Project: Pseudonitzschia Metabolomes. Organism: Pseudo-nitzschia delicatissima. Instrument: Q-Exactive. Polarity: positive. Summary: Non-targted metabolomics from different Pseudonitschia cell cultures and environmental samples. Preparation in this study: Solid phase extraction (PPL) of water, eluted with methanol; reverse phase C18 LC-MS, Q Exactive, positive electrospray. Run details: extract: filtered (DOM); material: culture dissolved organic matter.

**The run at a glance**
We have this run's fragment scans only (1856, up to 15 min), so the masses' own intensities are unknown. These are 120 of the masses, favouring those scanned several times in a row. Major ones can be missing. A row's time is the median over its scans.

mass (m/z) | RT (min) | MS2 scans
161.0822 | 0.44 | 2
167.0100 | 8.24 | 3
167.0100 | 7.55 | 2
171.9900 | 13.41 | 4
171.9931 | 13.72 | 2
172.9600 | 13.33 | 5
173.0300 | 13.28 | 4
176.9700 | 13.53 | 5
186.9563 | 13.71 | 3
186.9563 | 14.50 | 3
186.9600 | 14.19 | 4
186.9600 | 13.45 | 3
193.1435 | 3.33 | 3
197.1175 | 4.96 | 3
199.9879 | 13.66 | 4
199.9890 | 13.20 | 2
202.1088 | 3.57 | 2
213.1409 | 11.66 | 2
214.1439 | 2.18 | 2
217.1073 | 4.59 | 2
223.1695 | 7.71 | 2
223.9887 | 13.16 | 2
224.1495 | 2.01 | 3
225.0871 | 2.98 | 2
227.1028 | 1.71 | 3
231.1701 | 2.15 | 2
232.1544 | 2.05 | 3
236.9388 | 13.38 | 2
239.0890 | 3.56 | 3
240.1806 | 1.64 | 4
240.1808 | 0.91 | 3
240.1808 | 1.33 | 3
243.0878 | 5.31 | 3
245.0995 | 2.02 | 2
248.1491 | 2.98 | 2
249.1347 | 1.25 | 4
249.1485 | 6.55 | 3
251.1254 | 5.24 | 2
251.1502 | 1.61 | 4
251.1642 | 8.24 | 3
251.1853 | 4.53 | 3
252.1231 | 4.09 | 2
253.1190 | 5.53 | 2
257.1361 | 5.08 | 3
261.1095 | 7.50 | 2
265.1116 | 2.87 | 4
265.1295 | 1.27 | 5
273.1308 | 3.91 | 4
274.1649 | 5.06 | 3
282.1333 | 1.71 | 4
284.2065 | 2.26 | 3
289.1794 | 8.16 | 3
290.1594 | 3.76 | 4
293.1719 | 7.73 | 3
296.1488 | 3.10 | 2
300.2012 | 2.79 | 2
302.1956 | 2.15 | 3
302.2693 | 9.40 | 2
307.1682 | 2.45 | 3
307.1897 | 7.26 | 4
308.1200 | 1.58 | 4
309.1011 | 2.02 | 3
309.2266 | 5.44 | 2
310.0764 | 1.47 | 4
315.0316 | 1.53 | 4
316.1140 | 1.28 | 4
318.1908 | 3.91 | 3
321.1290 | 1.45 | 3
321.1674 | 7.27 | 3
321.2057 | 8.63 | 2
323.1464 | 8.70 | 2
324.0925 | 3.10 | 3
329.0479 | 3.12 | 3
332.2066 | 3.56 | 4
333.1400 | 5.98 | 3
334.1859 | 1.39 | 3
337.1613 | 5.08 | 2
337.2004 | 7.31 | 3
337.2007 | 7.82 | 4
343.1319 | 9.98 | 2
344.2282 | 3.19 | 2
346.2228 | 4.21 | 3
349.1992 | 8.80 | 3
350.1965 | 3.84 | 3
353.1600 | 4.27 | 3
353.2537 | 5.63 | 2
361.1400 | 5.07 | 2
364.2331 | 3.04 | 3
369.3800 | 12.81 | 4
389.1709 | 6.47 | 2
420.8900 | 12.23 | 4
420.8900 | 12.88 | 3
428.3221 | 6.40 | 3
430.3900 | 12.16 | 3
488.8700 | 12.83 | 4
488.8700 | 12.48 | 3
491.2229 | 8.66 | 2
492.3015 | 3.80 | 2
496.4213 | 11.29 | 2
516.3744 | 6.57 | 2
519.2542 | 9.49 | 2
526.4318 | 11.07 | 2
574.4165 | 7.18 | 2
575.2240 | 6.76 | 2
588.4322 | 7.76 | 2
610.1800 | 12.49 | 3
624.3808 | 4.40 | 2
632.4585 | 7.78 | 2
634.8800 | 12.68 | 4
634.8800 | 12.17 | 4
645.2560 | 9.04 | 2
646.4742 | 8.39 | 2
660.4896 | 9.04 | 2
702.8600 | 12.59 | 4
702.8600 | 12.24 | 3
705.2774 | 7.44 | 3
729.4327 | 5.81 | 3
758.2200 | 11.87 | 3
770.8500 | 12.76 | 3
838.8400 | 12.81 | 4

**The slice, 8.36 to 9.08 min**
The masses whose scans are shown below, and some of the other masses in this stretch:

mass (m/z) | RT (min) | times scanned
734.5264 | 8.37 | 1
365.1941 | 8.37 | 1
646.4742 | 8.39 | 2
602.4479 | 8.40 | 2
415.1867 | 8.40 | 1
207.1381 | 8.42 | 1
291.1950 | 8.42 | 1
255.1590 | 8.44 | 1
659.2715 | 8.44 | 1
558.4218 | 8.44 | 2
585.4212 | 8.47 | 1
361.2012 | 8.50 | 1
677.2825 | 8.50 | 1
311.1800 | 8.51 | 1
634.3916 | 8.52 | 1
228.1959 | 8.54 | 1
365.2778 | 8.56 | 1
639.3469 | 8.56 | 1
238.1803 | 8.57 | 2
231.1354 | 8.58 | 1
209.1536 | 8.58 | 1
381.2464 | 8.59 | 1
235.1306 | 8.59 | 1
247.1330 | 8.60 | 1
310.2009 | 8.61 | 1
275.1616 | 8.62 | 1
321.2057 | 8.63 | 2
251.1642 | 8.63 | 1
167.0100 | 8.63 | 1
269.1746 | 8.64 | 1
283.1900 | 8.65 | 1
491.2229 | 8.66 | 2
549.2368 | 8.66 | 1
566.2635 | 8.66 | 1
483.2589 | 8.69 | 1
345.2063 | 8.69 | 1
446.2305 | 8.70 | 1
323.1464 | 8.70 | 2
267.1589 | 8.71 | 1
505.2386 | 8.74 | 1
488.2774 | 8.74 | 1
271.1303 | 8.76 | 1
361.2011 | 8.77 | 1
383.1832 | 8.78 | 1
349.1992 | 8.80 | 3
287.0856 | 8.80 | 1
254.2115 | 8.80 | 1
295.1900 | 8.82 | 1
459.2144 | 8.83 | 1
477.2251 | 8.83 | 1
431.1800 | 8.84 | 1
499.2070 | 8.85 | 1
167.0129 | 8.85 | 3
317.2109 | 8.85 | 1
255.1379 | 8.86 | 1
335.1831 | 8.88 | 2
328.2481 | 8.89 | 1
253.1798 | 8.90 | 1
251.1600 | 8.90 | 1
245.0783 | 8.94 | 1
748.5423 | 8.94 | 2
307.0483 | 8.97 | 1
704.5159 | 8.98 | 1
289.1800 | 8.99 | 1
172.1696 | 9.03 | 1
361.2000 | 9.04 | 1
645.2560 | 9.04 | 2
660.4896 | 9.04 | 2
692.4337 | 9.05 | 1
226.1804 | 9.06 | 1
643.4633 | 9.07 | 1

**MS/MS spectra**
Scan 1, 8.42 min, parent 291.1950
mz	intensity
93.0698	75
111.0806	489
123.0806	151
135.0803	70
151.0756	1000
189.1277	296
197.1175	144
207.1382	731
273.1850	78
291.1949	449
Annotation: Ion formula C18H27O3+; adduct and structure open.
Fragment ions: 93.0698 = C7H9+ (loss of C11H18O3) | 111.0806 = C7H11O+ (loss of C11H16O2) | 123.0806 = C8H11O+ (loss of C10H16O2) | 135.0803 = C9H11O+ (loss of C9H16O2) | 151.0756 = C9H11O2+ (loss of C9H16O) | 189.1277 = C13H17O+ (loss of C5H10O2) | 197.1175 = C11H17O3+ (loss of C7H10) | 207.1382 = C13H19O2+ (loss of C5H8O) | 273.1850 = C18H25O2+ (loss of H2O) | 291.1949 = C18H27O3+ (precursor)

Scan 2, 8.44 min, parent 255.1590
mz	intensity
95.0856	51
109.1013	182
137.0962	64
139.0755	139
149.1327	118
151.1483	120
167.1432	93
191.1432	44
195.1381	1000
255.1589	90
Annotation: Ion formula C14H23O4+; adduct and structure open.
Fragment ions: 95.0856 = C7H11+ (loss of C7H12O4) | 109.1013 = C8H13+ (loss of C6H10O4) | 137.0962 = C9H13O+ (loss of C5H10O3) | 139.0755 = C8H11O2+ (loss of C6H12O2) | 149.1327 = C11H17+ (loss of C3H6O4) | 151.1483 = C11H19+ (loss of C3H4O4) | 167.1432 = C11H19O+ (loss of C3H4O3) | 191.1432 = C13H19O+ (loss of CH2O2 + H2O) | 195.1381 = C12H19O2+ (loss of C2H4O2) | 255.1589 = C14H23O4+ (precursor)

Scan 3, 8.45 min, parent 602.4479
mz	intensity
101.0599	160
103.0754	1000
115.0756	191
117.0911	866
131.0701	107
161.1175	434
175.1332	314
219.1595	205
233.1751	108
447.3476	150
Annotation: Ion C29H64NO11+, likely [M+NH4]+ of C29H60O11; structure open.
Fragment ions: 101.0599 = C5H9O2+ | 103.0754 = C5H11O2+ | 115.0756 = C6H11O2+ | 117.0911 = C6H13O2+ | 131.0701 = C6H11O3+ | 161.1175 = C8H17O3+ | 175.1332 = C9H19O3+ | 219.1595 = C11H23O4+ | 233.1751 = C12H25O4+

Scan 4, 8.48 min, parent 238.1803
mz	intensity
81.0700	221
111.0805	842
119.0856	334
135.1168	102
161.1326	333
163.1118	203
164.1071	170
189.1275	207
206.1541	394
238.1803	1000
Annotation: Ion formula C14H24NO2+; adduct and structure open.
Fragment ions: 81.0700 = C6H9+ (loss of C8H15NO2) | 111.0805 = C7H11O+ (loss of C7H13NO) | 119.0856 = C9H11+ (loss of C5H13NO2) | 135.1168 = C10H15+ (loss of C4H9NO2) | 161.1326 = C12H17+ (loss of C2H7NO2) | 163.1118 = C11H15O+ (loss of C3H9NO) | 164.1071 = C10H14NO+ (loss of C4H10O) | 189.1275 = C13H17O+ | 206.1541 = C13H20NO+ (loss of CH4O) | 238.1803 = C14H24NO2+ (precursor)

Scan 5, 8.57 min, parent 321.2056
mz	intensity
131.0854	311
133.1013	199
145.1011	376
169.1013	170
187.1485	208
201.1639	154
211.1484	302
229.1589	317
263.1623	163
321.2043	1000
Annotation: Ion C19H29O4+, likely [M+H]+ of C19H28O4; structure open.
Fragment ions: 131.0854 = C10H11+ (loss of C9H18O4) | 133.1013 = C10H13+ (loss of C9H16O4) | 145.1011 = C11H13+ (loss of C8H16O4) | 169.1013 = C13H13+ | 187.1485 = C14H19+ (loss of C5H10O4) | 201.1639 = C15H21+ (loss of C4H8O4) | 211.1484 = C16H19+ | 229.1589 = C16H21O+ (loss of C3H8O3) | 321.2043 = C19H29O4+ (precursor)

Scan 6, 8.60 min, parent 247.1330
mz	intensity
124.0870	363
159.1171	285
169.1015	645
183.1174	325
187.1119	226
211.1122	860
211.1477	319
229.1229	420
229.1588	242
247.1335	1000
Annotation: Ion formula C15H19O3+; adduct and structure open.
Fragment ions: 159.1171 = C12H15+ (loss of C3H4O3) | 169.1015 = C13H13+ (loss of C2H6O3) | 183.1174 = C14H15+ (loss of CH2O2 + H2O) | 187.1119 = C13H15O+ (loss of C2H4O2) | 211.1122 = C15H15O+ (loss of 2 H2O) | 229.1229 = C15H17O2+ (loss of H2O) | 247.1335 = C15H19O3+ (precursor)

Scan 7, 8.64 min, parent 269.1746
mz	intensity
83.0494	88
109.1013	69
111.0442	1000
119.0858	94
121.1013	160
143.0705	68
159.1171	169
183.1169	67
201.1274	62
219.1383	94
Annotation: Ion C15H25O4+, likely [M+H]+ of C15H24O4; structure open.
Fragment ions: 83.0494 = C5H7O+ (loss of C10H18O3) | 109.1013 = C8H13+ (loss of C7H12O4) | 111.0442 = C6H7O2+ (loss of C9H18O2) | 119.0858 = C9H11+ (loss of C6H14O4) | 121.1013 = C9H13+ (loss of C6H12O4) | 143.0705 = C7H11O3+ (loss of C8H14O) | 159.1171 = C12H15+ | 183.1169 = C14H15+ | 201.1274 = C14H17O+ | 219.1383 = C14H19O2+

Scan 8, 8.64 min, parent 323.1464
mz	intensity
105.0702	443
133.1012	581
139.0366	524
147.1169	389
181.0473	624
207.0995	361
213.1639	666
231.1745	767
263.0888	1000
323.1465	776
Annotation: Ion C15H24NaO6+, likely [M+Na]+ of C15H24O6; structure open.
Fragment ions: 105.0702 = C8H9+ | 133.1012 = C10H13+ (loss of C5H11NaO6) | 139.0366 = C5H8NaO3+ (loss of C10H16O3) | 147.1169 = C11H15+ (loss of C4H9NaO6) | 181.0473 = C7H10NaO4+ (loss of C8H14O2) | 207.0995 = C10H16NaO3+ (loss of C5H8O3) | 263.0888 = C12H16NaO5+ (loss of C3H8O) | 323.1465 = C15H24NaO6+ (precursor)

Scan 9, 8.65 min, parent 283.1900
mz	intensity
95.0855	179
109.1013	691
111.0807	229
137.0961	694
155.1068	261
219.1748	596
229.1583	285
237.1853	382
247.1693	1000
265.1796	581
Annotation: Ion formula C16H27O4+; adduct and structure open.
Fragment ions: 95.0855 = C7H11+ (loss of C9H16O4) | 109.1013 = C8H13+ (loss of C8H14O4) | 111.0807 = C7H11O+ (loss of C9H16O3) | 137.0961 = C9H13O+ (loss of C7H14O3) | 155.1068 = C9H15O2+ (loss of C7H12O2) | 219.1748 = C15H23O+ (loss of CH2O2 + H2O) | 229.1583 = C16H21O+ (loss of 3 H2O) | 237.1853 = C15H25O2+ (loss of CH2O2) | 247.1693 = C16H23O2+ (loss of 2 H2O) | 265.1796 = C16H25O3+ (loss of H2O)

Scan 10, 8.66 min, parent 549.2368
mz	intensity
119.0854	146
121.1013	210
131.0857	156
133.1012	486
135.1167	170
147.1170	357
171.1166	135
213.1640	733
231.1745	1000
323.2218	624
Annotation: A weak lead: SQMG 16:4, C25H40O11S, [M+H]+.
Fragment ions: 119.0854 = C9H11+ | 121.1013 = C9H13+ | 131.0857 = C10H11+ | 133.1012 = C10H13+ | 135.1167 = C10H15+ | 147.1170 = C11H15+ | 171.1166 = C13H15+ | 213.1640 = C16H21+ | 231.1745 = C16H23O+ | 323.2218 = C19H31O4+

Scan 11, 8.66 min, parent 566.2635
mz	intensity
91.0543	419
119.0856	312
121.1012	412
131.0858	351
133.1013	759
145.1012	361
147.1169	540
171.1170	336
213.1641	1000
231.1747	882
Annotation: Appears at about the same time as scan 10, and the two masses fit one molecule, C25H40O11S, as [M+H]+ there and [M+NH4]+ here. A weak lead: SQMG 16:4, C25H40O11S, [M+NH4]+.
Fragment ions: 91.0543 = C7H7+ | 119.0856 = C9H11+ | 121.1012 = C9H13+ | 131.0858 = C10H11+ | 133.1013 = C10H13+ | 145.1012 = C11H13+ | 147.1169 = C11H15+ | 171.1170 = C13H15+ | 213.1641 = C16H21+ | 231.1747 = C16H23O+

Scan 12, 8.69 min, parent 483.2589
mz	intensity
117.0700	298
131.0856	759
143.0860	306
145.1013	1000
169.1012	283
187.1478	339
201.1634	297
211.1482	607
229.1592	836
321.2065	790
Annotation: Ion formula C25H39O9+; adduct and structure open.
Fragment ions: 117.0700 = C9H9+ | 131.0856 = C10H11+ | 143.0860 = C11H11+ | 145.1013 = C11H13+ | 169.1012 = C13H13+ | 187.1478 = C14H19+ | 201.1634 = C15H21+ | 211.1482 = C16H19+ | 229.1592 = C16H21O+ | 321.2065 = C19H29O4+ (loss of C6H10O5)

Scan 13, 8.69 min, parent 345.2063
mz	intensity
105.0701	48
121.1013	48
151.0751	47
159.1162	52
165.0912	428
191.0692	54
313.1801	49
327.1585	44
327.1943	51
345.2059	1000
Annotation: Ion formula C21H29O4+; adduct and structure open.
Fragment ions: 105.0701 = C8H9+ | 121.1013 = C9H13+ | 151.0751 = C9H11O2+ (loss of C12H18O2) | 159.1162 = C12H15+ (loss of C9H14O4) | 165.0912 = C10H13O2+ (loss of C11H16O2) | 313.1801 = C20H25O3+ (loss of CH4O) | 327.1943 = C21H27O3+ (loss of H2O) | 345.2059 = C21H29O4+ (precursor)

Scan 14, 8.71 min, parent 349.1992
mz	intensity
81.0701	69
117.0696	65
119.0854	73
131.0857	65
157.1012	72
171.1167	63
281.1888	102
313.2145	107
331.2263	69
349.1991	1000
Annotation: Low-mass fragments fit 171.1167 C13H15+, 157.1012 C12H13+, 131.0857 C10H11+, 119.0854 C9H11+, 117.0696 C9H9+, 81.0701 C6H9+.

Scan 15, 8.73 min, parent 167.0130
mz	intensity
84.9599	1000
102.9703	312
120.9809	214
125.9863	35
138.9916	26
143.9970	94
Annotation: Likely inorganic or metal-containing ion.

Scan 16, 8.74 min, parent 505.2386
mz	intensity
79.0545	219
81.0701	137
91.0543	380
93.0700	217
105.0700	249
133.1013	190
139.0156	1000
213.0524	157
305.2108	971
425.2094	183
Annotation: Ion formula probably C25H38NaO9+. Another ion of the same compound would help confirm this.
Fragment ions: 79.0545 = C6H7+ | 81.0701 = C6H9+ | 91.0543 = C7H7+ | 93.0700 = C7H9+ | 105.0700 = C8H9+ | 133.1013 = C10H13+ | 213.0524 = C11H10NaO3+ | 305.2108 = C19H29O3+

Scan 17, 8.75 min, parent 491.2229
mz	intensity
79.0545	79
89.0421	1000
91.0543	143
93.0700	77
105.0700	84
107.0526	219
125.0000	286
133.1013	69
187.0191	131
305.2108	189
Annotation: Low-mass fragments fit 133.1013 C10H13+, 105.0700 C8H9+, 93.0700 C7H9+, 91.0543 C7H7+, 79.0545 C6H7+.

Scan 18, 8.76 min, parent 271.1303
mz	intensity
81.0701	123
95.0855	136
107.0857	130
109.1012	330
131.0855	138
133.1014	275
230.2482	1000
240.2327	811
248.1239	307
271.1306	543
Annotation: Low-mass fragments fit 133.1014 C10H13+, 131.0855 C10H11+, 109.1012 C8H13+, 107.0857 C8H11+, 95.0855 C7H11+, 81.0701 C6H9+.

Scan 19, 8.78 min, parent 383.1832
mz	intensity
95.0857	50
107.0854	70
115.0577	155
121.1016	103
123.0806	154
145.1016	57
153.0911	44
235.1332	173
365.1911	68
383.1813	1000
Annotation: Ion C21H28NaO5+, likely [M+Na]+ of C21H28O5; structure open.
Chance of each structure for C21H28O5 [M+Na]+: Cortisone, CC12CCC(=O)C=C1CCC1C2C(=O)CC2(C)C1CCC2(O)C(=O)CO: 0.18 | aldosterone hemiacetal, CC12CCC(=O)C=C1CCC1C2C2CC3(C(O)O2)C(C(=O)CO)CCC13: 0.10 | Roxibolone, CC12C=C(C(=O)O)C(=O)C=C1CCC1C2C(O)CC2(C)C1CCC2(C)O: 0.04 | other: 0.68
Fragment ions: 95.0857 = C7H11+ | 107.0854 = C8H11+ | 121.1016 = C9H13+ | 123.0806 = C8H11O+ | 145.1016 = C11H13+ | 153.0911 = C9H13O2+ | 235.1332 = C14H19O3+ (loss of C7H9NaO2) | 383.1813 = C21H28NaO5+ (precursor)

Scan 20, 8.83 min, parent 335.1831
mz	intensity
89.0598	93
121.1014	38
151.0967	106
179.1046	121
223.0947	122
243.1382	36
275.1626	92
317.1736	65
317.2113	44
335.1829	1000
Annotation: Ion C17H28NaO5+, likely [M+Na]+ of C17H28O5; structure open.
Fragment ions: 121.1014 = C9H13+ | 151.0967 = C6H15O4+ (loss of C11H13NaO) | 179.1046 = C9H16NaO2+ (loss of C8H12O3) | 223.0947 = C10H16NaO4+ (loss of C7H12O) | 243.1382 = C16H19O2+ | 275.1626 = C15H24NaO3+ (loss of C2H4O2) | 317.1736 = C17H26NaO4+ (loss of H2O) | 335.1829 = C17H28NaO5+ (precursor)

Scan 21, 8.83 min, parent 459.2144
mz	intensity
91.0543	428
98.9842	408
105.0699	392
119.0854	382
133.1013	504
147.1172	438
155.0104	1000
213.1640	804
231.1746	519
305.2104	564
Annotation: A weak lead: LPG 16:4, C22H37O9P, [M+H-H2O]+.
Fragment ions: 91.0543 = C7H7+ | 98.9842 = H4O4P+ | 105.0699 = C8H9+ | 119.0854 = C9H11+ | 133.1013 = C10H13+ | 147.1172 = C11H15+ | 155.0104 = C3H8O5P+ | 213.1640 = C16H21+ | 231.1746 = C16H23O+ | 305.2104 = C19H29O3+ (loss of C3H7O5P)

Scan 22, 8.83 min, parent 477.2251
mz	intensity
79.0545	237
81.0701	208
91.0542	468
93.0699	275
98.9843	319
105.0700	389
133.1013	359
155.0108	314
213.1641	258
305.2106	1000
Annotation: Comes out with scan 21, and the two masses fit one molecule, C22H37O9P, as [M+H-H2O]+ there and [M+H]+ here. Likely the lipid LPG 16:4 (C22H37O9P, [M+H]+).
Fragment ions: 79.0545 = C6H7+ | 81.0701 = C6H9+ | 91.0542 = C7H7+ | 93.0699 = C7H9+ | 98.9843 = H4O4P+ | 105.0700 = C8H9+ | 133.1013 = C10H13+ | 155.0108 = C3H8O5P+ | 213.1641 = C16H21+ | 305.2106 = C19H29O3+ (loss of C3H9O6P)

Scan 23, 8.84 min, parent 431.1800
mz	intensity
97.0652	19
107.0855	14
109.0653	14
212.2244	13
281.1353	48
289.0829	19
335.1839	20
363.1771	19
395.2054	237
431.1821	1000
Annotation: Low-mass fragments fit 109.0653 C7H9O+, 107.0855 C8H11+, 97.0652 C6H9O+.

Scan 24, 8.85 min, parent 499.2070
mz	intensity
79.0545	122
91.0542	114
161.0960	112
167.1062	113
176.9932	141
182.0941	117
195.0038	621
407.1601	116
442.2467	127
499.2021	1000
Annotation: Comes out with scan 22, and the two masses fit one molecule, C22H37O9P, as [M+H]+ there and [M+Na]+ here. Likely the lipid LPG 16:4 (C22H37O9P, [M+Na]+). Another ion of the same compound would help confirm this.
Fragment ions: 79.0545 = C6H7+ | 91.0542 = C7H7+ | 161.0960 = C11H13O+ | 167.1062 = C10H15O2+ | 176.9932 = C3H7NaO5P+ | 182.0941 = C10H14O3+• | 195.0038 = C3H9NaO6P+ | 407.1601 = C19H29NaO6P+ (loss of C3H8O3) | 499.2021 = C22H37NaO9P+ (precursor)

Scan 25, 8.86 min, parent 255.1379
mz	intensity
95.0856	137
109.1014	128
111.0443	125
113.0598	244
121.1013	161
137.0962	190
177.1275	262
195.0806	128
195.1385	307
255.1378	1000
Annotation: Ion formula C17H19O2+; adduct and structure open.
Fragment ions: 95.0856 = C7H11+ (loss of C10H8O2) | 109.1014 = C8H13+ (loss of C9H6O2) | 111.0443 = C6H7O2+ (loss of C11H12) | 113.0598 = C6H9O2+ (loss of C11H10) | 121.1013 = C9H13+ (loss of C8H6O2) | 137.0962 = C9H13O+ (loss of C8H6O) | 195.0806 = C14H11O+ (loss of C3H8O) | 255.1378 = C17H19O2+ (precursor)

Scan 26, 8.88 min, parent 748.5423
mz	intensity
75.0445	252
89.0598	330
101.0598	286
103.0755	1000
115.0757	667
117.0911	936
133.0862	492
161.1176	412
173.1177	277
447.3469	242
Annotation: Ion C36H78NO14+, likely [M+NH4]+ of C36H74O14; structure open. Likely class: Organooxygen compounds.
Fragment ions: 75.0445 = C3H7O2+ | 89.0598 = C4H9O2+ | 101.0598 = C5H9O2+ | 103.0755 = C5H11O2+ | 115.0757 = C6H11O2+ | 117.0911 = C6H13O2+ | 133.0862 = C6H13O3+ | 161.1176 = C8H17O3+ | 173.1177 = C9H17O3+

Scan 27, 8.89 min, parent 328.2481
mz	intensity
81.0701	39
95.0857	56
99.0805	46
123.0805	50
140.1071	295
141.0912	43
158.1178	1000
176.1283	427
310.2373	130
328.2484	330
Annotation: [M+H]+ of C18H33NO4; probably CC(C)CC1NC(=O)CCCCCCCC(C)OC(=O)CC1O or a near isomer.
Chance of each structure for C18H33NO4 [M+H]+: CC(C)CC1NC(=O)CCCCCCCC(C)OC(=O)CC1O: 0.32 | other: 0.68
Fragment ions: 95.0857 = C7H11+ | 99.0805 = C6H11O+ | 123.0805 = C8H11O+ | 140.1071 = C8H14NO+ (loss of C10H20O3) | 141.0912 = C8H13O2+ (loss of C10H21NO2) | 158.1178 = C8H16NO2+ (loss of C10H18O2) | 176.1283 = C8H18NO3+ (loss of C10H16O) | 310.2373 = C18H32NO3+ (loss of H2O) | 328.2484 = C18H34NO4+ (precursor)

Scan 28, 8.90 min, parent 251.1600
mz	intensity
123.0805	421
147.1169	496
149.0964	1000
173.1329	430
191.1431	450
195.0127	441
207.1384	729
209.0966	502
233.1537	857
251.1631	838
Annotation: Low-mass fragments fit 173.1329 C13H17+.

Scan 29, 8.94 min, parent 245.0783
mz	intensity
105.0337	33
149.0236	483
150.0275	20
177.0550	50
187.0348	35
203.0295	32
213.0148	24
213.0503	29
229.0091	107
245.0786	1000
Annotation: Likely Diethyl phthalate, CCOC(=O)c1ccccc1C(=O)OCC (C12H14O4, [M+Na]+). Likely class: Benzene and substituted derivatives.
Chance of each structure for C12H14O4 [M+Na]+: Diethyl phthalate, CCOC(=O)c1ccccc1C(=O)OCC: 0.80 | 3,3-diethoxy-2-benzofuran-1-one, CCOC1(OCC)OC(=O)c2ccccc21: 0.09 | diethyl benzene-1,4-dicarboxylate, CCOC(=O)c1ccc(C(=O)OCC)cc1: 0.04 | diethyl (2E,6E)-octa-2,6-dien-4-ynedioate, CCOC(=O)C=CC#CC=CC(=O)OCC: 0.03 | other: 0.04
Fragment ions: 105.0337 = C7H5O+ benzoyl | 149.0236 = C8H5O3+ (loss of C4H9NaO) | 177.0550 = C10H9O3+ (piece *C(=O)c1ccccc1C(=O)OCC) | 245.0786 = C12H14NaO4+ (precursor)

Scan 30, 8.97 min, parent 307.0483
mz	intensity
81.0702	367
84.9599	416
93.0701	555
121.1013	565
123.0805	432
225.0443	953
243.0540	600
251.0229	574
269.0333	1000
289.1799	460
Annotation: Likely metal adduct ion. A better scan would help confirm this.

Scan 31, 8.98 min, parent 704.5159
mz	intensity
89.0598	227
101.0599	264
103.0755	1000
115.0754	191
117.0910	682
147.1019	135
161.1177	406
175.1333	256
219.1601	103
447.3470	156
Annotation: Ion C34H74NO13+, likely [M+NH4]+ of C34H70O13; structure open. Likely class: Organooxygen compounds.
Fragment ions: 89.0598 = C4H9O2+ | 101.0599 = C5H9O2+ | 103.0755 = C5H11O2+ | 115.0754 = C6H11O2+ | 117.0910 = C6H13O2+ | 147.1019 = C7H15O3+ | 161.1177 = C8H17O3+ | 175.1333 = C9H19O3+ | 219.1601 = C11H23O4+

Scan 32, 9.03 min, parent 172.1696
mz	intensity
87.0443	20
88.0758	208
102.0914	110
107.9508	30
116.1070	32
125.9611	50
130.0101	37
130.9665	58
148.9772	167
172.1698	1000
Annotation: Ion C10H22NO+, likely [M+H]+ of C10H21NO; structure open.
Chance of each structure for C10H21NO [M+H]+: N,N-Dimethyloctanamide, CCCCCCCC(=O)N(C)C: 0.21 | Decanamide, CCCCCCCCCC(N)=O: 0.08 | N-ethyloctanamide, CCCCCCCC(=O)NCC: 0.03 | other: 0.68
Fragment ions: 88.0758 = C4H10NO+ (loss of C6H12) | 102.0914 = C5H12NO+ (loss of C5H10) | 116.1070 = C6H14NO+ (loss of C4H8) | 172.1698 = C10H22NO+ (precursor)

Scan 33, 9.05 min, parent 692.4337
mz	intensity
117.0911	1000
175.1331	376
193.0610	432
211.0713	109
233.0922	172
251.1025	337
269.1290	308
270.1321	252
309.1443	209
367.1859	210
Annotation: Ion formula probably C33H62N3O12+.
Fragment ions: 117.0911 = C6H13O2+ | 175.1331 = C9H19O3+ | 193.0610 = C9H9N2O3+ | 211.0713 = C9H11N2O4+ | 233.0922 = C12H13N2O3+ | 251.1025 = C12H15N2O4+ | 269.1290 = C16H17N2O2+ | 309.1443 = C15H21N2O5+ | 367.1859 = C18H27N2O6+

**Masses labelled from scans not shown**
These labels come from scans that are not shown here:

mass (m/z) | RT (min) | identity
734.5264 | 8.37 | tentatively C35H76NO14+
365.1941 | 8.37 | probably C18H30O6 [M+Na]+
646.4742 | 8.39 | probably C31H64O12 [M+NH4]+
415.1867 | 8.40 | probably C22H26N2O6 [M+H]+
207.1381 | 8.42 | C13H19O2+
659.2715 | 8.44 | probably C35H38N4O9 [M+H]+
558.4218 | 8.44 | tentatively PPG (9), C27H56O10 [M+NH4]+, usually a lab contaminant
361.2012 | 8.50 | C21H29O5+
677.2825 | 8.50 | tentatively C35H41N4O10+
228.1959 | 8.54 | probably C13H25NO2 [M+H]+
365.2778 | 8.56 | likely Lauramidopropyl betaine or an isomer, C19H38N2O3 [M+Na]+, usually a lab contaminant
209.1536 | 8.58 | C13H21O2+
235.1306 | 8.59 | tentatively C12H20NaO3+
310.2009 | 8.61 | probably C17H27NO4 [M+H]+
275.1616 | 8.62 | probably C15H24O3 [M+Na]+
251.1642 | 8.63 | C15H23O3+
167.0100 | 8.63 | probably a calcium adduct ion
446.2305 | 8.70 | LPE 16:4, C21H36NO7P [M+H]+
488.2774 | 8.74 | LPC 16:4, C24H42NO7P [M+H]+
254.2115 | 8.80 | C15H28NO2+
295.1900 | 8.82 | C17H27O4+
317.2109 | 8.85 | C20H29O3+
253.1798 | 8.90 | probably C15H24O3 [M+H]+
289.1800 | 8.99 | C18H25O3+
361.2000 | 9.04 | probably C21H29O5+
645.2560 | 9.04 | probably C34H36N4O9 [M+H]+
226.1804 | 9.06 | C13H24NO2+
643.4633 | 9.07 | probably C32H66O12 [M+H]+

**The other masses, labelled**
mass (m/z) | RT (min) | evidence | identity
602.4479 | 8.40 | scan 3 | probably C29H60O11 [M+NH4]+
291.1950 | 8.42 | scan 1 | C18H27O3+
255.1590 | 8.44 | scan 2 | C14H23O4+
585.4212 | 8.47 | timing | probably [M+H]+ of the molecule that gives 602.4479 (C29H60O11)
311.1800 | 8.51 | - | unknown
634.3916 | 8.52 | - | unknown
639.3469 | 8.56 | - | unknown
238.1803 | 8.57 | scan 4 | C14H24NO2+
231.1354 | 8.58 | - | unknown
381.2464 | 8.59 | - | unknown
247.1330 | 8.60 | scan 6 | C15H19O3+
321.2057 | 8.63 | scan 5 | probably C19H28O4 [M+H]+
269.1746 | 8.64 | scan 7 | probably C15H24O4 [M+H]+
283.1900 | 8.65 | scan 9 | C16H27O4+
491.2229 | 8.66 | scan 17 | unknown
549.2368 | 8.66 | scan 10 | tentatively SQMG 16:4, C25H40O11S [M+H]+
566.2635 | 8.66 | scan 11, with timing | probably [M+NH4]+ of the molecule that gives 549.2368 (tentatively SQMG 16:4)
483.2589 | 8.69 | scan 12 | C25H39O9+
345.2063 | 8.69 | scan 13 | C21H29O4+
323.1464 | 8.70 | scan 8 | probably C15H24O6 [M+Na]+
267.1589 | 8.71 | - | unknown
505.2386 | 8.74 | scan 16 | tentatively C25H38NaO9+
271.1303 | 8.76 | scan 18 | unknown
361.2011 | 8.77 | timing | probably [M+H]+ of the molecule that gives 383.1832 (C21H28O5)
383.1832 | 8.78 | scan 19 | probably C21H28O5 [M+Na]+
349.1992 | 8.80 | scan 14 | unknown
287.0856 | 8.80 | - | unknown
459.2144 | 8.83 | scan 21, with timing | probably [M+H-H2O]+ of the molecule that gives 477.2251 (likely LPG 16:4)
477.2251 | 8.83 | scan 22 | likely LPG 16:4, C22H37O9P [M+H]+
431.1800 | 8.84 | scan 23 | unknown
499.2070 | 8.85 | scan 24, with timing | probably [M+Na]+ of the molecule that gives 477.2251 (likely LPG 16:4)
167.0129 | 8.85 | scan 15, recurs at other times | probably an inorganic or metal-containing ion (perhaps background, or a peak's tail)
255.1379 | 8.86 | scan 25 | C17H19O2+
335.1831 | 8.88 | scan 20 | probably C17H28O5 [M+Na]+
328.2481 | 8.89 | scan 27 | likely CC(C)CC1NC(=O)CCCCCCCC(C)OC(=O)CC1O or an isomer, C18H33NO4 [M+H]+
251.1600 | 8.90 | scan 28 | unknown
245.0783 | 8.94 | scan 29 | likely Diethyl phthalate, C12H14O4 [M+Na]+, usually a lab contaminant
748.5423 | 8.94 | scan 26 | probably C36H74O14 [M+NH4]+
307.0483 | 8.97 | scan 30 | probably a metal adduct ion
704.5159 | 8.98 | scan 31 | probably C34H70O13 [M+NH4]+
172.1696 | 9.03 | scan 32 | probably C10H21NO [M+H]+
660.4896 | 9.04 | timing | probably [M+NH4]+ of the molecule that gives 643.4633 (C32H66O12)
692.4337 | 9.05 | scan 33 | tentatively C33H62N3O12+

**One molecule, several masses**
- At 8.40 min, 2 masses probably come from one molecule, C29H60O11: 602.4479 [M+NH4]+ and 585.4212 [M+H]+.
- At 8.66 min, 2 masses probably come from one molecule, tentatively SQMG 16:4 (C25H40O11S): 549.2368 [M+H]+ and 566.2635 [M+NH4]+.
- At 8.78 min, 2 masses probably come from one molecule, C21H28O5: 383.1832 [M+Na]+ and 361.2011 [M+H]+.
- At 8.83 min, 3 masses probably come from one molecule, likely LPG 16:4 (C22H37O9P): 477.2251 [M+H]+, 499.2070 [M+Na]+ and 459.2144 [M+H-H2O]+.
- At 9.07 min, 2 masses probably come from one molecule, C32H66O12: 643.4633 [M+H]+ and 660.4896 [M+NH4]+.